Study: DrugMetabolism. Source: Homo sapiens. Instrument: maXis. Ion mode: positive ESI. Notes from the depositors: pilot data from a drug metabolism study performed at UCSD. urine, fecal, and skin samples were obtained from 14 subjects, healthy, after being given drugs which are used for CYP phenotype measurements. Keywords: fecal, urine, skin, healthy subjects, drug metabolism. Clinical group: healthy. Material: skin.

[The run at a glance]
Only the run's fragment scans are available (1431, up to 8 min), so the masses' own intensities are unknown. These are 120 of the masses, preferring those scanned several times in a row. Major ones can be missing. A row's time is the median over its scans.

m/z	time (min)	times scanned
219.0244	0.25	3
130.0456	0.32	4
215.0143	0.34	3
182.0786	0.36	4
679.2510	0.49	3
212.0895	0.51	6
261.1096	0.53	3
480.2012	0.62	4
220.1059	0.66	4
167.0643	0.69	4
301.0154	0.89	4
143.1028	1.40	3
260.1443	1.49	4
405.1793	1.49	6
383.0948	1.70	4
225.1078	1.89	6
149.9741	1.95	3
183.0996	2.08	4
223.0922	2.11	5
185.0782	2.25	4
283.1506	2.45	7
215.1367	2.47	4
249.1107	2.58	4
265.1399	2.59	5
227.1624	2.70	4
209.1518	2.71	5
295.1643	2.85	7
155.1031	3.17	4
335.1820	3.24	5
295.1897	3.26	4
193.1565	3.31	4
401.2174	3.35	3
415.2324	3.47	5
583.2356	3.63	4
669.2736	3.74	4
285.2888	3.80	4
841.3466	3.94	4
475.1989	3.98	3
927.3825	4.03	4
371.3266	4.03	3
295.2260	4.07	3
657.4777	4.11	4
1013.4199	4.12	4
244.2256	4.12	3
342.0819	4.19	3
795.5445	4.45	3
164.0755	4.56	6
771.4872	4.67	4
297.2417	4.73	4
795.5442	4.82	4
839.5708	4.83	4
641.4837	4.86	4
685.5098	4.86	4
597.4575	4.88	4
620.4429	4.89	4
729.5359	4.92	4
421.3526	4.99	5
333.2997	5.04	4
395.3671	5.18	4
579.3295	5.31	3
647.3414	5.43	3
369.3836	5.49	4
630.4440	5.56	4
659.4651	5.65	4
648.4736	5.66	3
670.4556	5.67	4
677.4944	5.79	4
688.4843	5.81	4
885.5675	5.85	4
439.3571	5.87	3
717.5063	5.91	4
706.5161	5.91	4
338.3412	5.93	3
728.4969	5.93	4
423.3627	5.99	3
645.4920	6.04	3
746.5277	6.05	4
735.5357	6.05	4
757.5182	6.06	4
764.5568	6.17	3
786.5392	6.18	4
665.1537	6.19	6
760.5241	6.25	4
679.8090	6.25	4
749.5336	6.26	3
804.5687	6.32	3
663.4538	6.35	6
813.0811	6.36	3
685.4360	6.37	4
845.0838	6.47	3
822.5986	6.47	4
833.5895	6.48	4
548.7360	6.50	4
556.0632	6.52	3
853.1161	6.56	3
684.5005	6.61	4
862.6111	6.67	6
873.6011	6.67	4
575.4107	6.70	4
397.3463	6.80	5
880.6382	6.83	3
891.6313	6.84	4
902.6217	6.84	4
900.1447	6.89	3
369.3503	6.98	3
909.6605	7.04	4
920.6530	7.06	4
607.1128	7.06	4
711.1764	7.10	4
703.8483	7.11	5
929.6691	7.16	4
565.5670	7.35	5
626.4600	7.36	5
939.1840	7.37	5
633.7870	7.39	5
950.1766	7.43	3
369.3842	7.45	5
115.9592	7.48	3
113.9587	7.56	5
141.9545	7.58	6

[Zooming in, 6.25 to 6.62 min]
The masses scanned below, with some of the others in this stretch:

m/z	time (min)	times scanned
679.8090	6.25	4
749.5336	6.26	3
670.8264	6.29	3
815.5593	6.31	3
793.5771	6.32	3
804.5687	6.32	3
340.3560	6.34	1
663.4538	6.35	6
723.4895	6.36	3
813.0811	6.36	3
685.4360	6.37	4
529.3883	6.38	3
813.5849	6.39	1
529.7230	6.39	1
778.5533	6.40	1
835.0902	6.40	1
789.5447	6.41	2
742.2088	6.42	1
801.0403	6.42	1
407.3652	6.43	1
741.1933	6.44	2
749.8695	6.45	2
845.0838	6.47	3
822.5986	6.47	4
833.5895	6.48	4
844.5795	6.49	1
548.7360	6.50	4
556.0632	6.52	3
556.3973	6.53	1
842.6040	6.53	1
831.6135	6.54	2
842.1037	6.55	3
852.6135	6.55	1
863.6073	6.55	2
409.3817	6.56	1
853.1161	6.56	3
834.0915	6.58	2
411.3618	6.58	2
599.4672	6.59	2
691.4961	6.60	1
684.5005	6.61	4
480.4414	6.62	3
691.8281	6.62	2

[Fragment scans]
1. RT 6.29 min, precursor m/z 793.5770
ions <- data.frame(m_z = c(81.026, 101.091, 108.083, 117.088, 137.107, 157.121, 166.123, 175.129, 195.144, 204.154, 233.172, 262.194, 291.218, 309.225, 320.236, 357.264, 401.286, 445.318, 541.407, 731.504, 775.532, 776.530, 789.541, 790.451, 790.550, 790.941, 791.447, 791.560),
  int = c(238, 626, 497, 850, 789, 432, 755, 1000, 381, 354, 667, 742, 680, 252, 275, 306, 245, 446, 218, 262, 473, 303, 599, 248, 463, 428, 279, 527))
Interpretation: Ion formula probably C44H83NaO8P+. This ion alone may not settle the call.

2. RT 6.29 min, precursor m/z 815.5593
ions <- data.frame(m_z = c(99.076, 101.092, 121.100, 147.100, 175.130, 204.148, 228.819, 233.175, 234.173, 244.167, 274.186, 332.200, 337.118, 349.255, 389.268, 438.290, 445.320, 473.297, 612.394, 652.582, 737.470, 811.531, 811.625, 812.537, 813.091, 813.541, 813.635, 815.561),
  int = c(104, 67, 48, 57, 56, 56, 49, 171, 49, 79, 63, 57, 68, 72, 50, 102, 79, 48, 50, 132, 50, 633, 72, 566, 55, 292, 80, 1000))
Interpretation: Ion formula probably C46H81NaO8P+. This ion alone may not settle the call.

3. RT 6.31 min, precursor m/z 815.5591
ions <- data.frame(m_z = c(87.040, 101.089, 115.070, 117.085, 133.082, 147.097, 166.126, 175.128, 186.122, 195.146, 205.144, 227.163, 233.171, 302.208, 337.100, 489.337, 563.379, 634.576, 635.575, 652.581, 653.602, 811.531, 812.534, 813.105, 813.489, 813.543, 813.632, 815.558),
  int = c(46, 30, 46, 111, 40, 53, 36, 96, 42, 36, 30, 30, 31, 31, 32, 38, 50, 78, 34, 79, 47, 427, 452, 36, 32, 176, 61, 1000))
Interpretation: Ion formula probably C46H81NaO8P+. This ion alone may not settle the call.

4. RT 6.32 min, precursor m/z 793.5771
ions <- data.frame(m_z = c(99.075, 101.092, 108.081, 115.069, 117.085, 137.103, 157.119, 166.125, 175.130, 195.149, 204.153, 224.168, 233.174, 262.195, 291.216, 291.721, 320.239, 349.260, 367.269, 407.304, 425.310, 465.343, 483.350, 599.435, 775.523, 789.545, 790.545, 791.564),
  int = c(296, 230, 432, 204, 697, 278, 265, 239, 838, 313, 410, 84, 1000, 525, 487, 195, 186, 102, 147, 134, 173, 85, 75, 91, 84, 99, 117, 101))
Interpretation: Ion formula probably C44H83NaO8P+. This ion alone may not settle the call.

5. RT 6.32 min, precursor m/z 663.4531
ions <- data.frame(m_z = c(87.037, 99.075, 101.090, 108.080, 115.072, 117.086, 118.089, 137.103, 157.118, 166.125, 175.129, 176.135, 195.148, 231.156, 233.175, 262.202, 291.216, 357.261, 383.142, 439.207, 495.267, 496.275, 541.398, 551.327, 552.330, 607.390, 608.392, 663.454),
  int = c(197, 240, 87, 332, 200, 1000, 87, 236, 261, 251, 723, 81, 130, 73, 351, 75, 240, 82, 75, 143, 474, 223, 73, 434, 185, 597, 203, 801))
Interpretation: Precursor loses C4H8 to 607.390. The ion is C42H64O4P+. This scan alone may not settle the call.

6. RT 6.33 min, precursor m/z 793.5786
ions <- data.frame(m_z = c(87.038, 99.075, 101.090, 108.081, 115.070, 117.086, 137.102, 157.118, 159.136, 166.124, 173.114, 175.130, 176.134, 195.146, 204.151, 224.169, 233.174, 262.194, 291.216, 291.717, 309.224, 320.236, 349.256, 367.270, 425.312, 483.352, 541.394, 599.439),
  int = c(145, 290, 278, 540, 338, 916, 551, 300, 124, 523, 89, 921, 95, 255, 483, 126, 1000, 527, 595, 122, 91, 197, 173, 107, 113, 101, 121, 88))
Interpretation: Ion formula probably C44H83NaO8P+. This ion alone may not settle the call. Much of the strong signal is not assigned to this ion.

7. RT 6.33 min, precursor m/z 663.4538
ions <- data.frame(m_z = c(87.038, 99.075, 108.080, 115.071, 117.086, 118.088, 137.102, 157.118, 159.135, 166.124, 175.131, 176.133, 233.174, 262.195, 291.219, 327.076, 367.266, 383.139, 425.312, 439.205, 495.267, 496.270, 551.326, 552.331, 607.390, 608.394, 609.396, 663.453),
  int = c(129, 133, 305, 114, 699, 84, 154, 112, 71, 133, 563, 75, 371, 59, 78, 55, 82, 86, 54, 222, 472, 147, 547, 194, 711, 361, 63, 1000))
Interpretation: Precursor loses C4H8 to 607.390. The ion is C42H64O4P+. This scan alone may not settle the call.

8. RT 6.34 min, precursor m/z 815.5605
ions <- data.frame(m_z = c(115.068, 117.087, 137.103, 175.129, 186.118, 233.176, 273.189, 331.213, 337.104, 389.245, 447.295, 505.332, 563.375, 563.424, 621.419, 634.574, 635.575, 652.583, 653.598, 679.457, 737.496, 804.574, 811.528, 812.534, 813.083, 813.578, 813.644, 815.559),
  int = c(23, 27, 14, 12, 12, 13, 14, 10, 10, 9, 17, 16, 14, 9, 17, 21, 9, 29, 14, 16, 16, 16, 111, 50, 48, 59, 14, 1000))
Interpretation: Ion formula probably C46H81NaO8P+. This ion alone may not settle the call.

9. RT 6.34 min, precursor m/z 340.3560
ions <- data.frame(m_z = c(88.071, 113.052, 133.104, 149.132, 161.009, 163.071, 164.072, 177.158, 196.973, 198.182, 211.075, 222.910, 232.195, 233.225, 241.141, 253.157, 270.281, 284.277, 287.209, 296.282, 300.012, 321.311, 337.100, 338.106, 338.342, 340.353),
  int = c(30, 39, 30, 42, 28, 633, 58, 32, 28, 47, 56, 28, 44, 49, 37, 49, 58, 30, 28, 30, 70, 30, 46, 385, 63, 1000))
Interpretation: Ion formula probably C22H46NO+. This scan alone may not settle the call.

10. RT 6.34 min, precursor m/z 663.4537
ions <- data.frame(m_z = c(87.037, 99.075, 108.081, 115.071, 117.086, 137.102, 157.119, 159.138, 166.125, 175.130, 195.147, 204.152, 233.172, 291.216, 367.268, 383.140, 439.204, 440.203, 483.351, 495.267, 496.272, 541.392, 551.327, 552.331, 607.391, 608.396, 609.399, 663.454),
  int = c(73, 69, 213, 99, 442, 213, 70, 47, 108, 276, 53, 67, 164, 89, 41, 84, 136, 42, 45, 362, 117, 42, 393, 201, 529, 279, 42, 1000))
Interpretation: Precursor loses C4H8 to 607.391. [M+H]+ of C42H63O4P; best candidate, uncertain: Tris(2,4-di-tert-butylphenyl)phosphate, CC(C)(C)c1ccc(OP(=O)(Oc2ccc(C(C)(C)C)cc2C(C)(C)C)Oc2ccc(C(C)(C)C)cc2C(C)(C)C)c(C(C)(C)C)c1. (p = 0.52). Class: Organic phosphoric acids and derivatives.
Structure candidates for C42H63O4P [M+H]+, most likely first:
Tris(2,4-di-tert-butylphenyl)phosphate, CC(C)(C)c1ccc(OP(=O)(Oc2ccc(C(C)(C)C)cc2C(C)(C)C)Oc2ccc(C(C)(C)C)cc2C(C)(C)C)c(C(C)(C)C)c1 52%
tris(2,6-ditert-butylphenyl) phosphate, CC(C)(C)c1cccc(C(C)(C)C)c1OP(=O)(Oc1c(C(C)(C)C)cccc1C(C)(C)C)Oc1c(C(C)(C)C)cccc1C(C)(C)C 5%
something else 43%

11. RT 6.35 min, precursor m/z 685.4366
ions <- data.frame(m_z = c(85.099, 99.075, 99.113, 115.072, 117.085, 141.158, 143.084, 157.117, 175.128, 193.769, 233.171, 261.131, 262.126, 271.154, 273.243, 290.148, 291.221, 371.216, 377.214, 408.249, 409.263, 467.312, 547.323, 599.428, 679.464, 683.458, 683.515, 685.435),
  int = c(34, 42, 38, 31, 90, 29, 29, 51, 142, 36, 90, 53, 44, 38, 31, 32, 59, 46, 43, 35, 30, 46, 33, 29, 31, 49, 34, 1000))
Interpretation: Appears at about the same time as scan 10, and together they fit one molecule, C42H63O4P, as [M+H]+ there and [M+Na]+ here. So this ion is probably C42H63NaO4P+.

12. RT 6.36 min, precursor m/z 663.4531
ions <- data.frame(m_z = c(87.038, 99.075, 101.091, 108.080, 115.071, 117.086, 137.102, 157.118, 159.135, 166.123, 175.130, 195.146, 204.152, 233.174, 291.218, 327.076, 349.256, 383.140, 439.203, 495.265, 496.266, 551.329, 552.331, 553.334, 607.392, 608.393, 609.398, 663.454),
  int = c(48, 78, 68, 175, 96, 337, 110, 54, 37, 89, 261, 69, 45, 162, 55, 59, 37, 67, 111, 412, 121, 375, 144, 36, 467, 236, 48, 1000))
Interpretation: Precursor loses C4H8 to 607.392. [M+H]+ of C42H63O4P; best candidate, uncertain: Tris(2,4-di-tert-butylphenyl)phosphate, CC(C)(C)c1ccc(OP(=O)(Oc2ccc(C(C)(C)C)cc2C(C)(C)C)Oc2ccc(C(C)(C)C)cc2C(C)(C)C)c(C(C)(C)C)c1. (p = 0.52). Class: Organic phosphoric acids and derivatives.
Structure candidates for C42H63O4P [M+H]+, most likely first:
Tris(2,4-di-tert-butylphenyl)phosphate, CC(C)(C)c1ccc(OP(=O)(Oc2ccc(C(C)(C)C)cc2C(C)(C)C)Oc2ccc(C(C)(C)C)cc2C(C)(C)C)c(C(C)(C)C)c1 52%
tris(2,6-ditert-butylphenyl) phosphate, CC(C)(C)c1cccc(C(C)(C)C)c1OP(=O)(Oc1c(C(C)(C)C)cccc1C(C)(C)C)Oc1c(C(C)(C)C)cccc1C(C)(C)C 6%
something else 42%

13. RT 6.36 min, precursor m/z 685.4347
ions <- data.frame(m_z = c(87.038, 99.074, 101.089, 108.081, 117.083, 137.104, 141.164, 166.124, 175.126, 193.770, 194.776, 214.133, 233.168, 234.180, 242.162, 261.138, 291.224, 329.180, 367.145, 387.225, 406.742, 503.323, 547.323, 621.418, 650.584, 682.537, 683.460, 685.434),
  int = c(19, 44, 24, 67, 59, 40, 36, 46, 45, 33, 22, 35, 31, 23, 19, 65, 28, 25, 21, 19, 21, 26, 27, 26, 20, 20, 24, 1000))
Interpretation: Appears at about the same time as scan 10, and together they fit one molecule, C42H63O4P, as [M+H]+ there and [M+Na]+ here. So this ion is probably C42H63NaO4P+.

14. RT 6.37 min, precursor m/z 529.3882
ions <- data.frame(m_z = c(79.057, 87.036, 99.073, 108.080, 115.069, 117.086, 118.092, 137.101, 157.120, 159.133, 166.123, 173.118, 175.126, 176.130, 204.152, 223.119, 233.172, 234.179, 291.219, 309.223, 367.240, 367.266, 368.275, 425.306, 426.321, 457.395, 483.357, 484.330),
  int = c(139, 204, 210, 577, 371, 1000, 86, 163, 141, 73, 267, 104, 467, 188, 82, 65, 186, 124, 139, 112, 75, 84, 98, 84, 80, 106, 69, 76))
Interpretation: Ion formula probably C33H53O5+. This ion alone may not settle the call. Much of the strong signal is not assigned to this ion.

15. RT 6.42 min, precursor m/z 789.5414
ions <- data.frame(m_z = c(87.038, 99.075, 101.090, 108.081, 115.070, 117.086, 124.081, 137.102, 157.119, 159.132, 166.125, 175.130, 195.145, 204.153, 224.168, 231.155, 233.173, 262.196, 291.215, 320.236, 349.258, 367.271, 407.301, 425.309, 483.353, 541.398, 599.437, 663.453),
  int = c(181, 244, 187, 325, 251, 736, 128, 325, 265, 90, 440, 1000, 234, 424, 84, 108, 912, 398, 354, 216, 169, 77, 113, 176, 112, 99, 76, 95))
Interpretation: Ion formula probably C46H78O8P+. This ion alone may not settle the call. Much of the strong signal is not assigned to this ion.

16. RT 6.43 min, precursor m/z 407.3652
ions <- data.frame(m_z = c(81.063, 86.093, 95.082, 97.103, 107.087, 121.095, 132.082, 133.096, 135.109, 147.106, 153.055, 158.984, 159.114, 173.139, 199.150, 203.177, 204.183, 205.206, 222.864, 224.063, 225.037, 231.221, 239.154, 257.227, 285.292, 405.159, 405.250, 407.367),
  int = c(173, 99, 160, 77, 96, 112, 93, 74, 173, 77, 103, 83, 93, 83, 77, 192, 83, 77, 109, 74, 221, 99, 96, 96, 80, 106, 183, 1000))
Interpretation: The ion is C30H47+. This scan alone may not settle the call.

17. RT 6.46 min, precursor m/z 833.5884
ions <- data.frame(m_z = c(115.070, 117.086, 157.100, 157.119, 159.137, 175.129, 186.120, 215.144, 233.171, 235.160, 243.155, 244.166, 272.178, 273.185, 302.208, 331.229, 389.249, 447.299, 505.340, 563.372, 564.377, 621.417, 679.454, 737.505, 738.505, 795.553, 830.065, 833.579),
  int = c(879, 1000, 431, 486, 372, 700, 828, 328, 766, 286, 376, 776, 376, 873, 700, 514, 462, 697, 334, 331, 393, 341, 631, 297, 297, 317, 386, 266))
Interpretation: Ion formula probably C48H83NO8P+. What was isolated is the M+1 isotope of that ion. (p = 0.64)

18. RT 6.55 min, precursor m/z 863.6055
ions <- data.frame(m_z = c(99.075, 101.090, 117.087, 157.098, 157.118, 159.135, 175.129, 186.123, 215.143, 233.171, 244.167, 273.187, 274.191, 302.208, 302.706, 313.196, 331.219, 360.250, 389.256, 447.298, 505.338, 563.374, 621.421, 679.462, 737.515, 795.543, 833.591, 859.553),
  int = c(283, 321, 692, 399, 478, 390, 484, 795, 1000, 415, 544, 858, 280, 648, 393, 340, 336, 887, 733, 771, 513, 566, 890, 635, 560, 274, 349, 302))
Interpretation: Precursor loses CH2O to 833.591, C5H8 to 795.543.

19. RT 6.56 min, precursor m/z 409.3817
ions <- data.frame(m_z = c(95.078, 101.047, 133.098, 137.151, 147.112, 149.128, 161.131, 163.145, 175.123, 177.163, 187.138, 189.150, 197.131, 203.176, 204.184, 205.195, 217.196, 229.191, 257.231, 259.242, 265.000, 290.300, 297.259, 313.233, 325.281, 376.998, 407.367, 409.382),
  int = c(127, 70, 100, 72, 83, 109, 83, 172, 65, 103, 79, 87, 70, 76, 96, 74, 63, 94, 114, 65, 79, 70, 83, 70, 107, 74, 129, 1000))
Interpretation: Ion formula probably C30H49+. This scan alone may not settle the call.

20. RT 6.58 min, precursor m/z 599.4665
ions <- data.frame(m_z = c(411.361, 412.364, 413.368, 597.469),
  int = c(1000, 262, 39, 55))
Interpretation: Ion formula probably C38H63O5+. This scan alone may not settle the call. (p = 0.72).
Structure candidates for C38H62O5 [M+H]+, most likely first:
CCC(CCC(C)C1CCC2C3C(=O)C=C4CC(OC(=O)CCCCCCCC(=O)O)CCC4(C)C3CCC12C)C(C)C (in silico) 10%
something else 90%

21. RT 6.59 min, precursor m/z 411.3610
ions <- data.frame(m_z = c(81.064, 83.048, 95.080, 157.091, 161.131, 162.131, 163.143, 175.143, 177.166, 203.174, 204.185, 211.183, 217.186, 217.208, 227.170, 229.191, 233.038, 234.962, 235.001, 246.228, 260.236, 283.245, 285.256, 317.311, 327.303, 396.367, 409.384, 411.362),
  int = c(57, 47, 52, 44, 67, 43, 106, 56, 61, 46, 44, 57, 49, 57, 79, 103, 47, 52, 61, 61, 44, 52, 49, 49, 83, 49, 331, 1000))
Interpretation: Ion formula probably C29H47O+. This scan alone may not settle the call.

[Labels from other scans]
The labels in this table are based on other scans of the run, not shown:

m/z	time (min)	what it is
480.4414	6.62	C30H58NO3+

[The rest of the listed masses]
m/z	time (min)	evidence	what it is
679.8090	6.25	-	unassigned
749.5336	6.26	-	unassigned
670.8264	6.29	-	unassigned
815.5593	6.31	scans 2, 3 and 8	tentatively C46H81NaO8P+
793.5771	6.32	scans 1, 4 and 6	tentatively C44H83NaO8P+
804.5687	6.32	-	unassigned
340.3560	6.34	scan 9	tentatively C22H46NO+
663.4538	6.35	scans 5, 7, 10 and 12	tentatively Tris(2,4-di-tert-butylphenyl)phosphate, C42H63O4P [M+H]+, usually a lab contaminant
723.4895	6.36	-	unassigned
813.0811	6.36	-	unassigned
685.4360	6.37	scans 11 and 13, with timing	probably [M+Na]+ of the molecule that gives 663.4538 (tentatively Tris(2,4-di-tert-butylphenyl)phosphate), usually a lab contaminant
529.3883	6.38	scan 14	tentatively C33H53O5+ (the spectrum may be mixed)
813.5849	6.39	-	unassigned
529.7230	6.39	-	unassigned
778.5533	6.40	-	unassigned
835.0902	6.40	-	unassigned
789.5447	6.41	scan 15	tentatively C46H78O8P+ (the spectrum may be mixed)
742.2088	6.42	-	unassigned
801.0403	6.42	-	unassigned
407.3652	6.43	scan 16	probably C30H47+
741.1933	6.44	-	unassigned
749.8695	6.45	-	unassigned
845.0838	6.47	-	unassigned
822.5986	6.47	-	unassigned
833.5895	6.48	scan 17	perhaps an isotope peak of C48H83NO8P+
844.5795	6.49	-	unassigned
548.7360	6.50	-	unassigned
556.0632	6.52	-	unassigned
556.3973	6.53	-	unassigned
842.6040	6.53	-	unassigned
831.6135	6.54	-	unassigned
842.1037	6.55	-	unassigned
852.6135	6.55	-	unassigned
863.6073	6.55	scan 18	unassigned
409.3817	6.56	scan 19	tentatively C30H49+
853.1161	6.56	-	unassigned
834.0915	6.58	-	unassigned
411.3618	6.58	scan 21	tentatively C29H47O+
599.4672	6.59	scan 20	tentatively C38H63O5+
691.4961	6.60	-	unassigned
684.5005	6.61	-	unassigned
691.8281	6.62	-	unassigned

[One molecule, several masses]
- At 6.35 min, 2 masses probably come from one molecule, tentatively Tris(2,4-di-tert-butylphenyl)phosphate (C42H63O4P), usually a lab contaminant: 663.4538 [M+H]+ and 685.4360 [M+Na]+.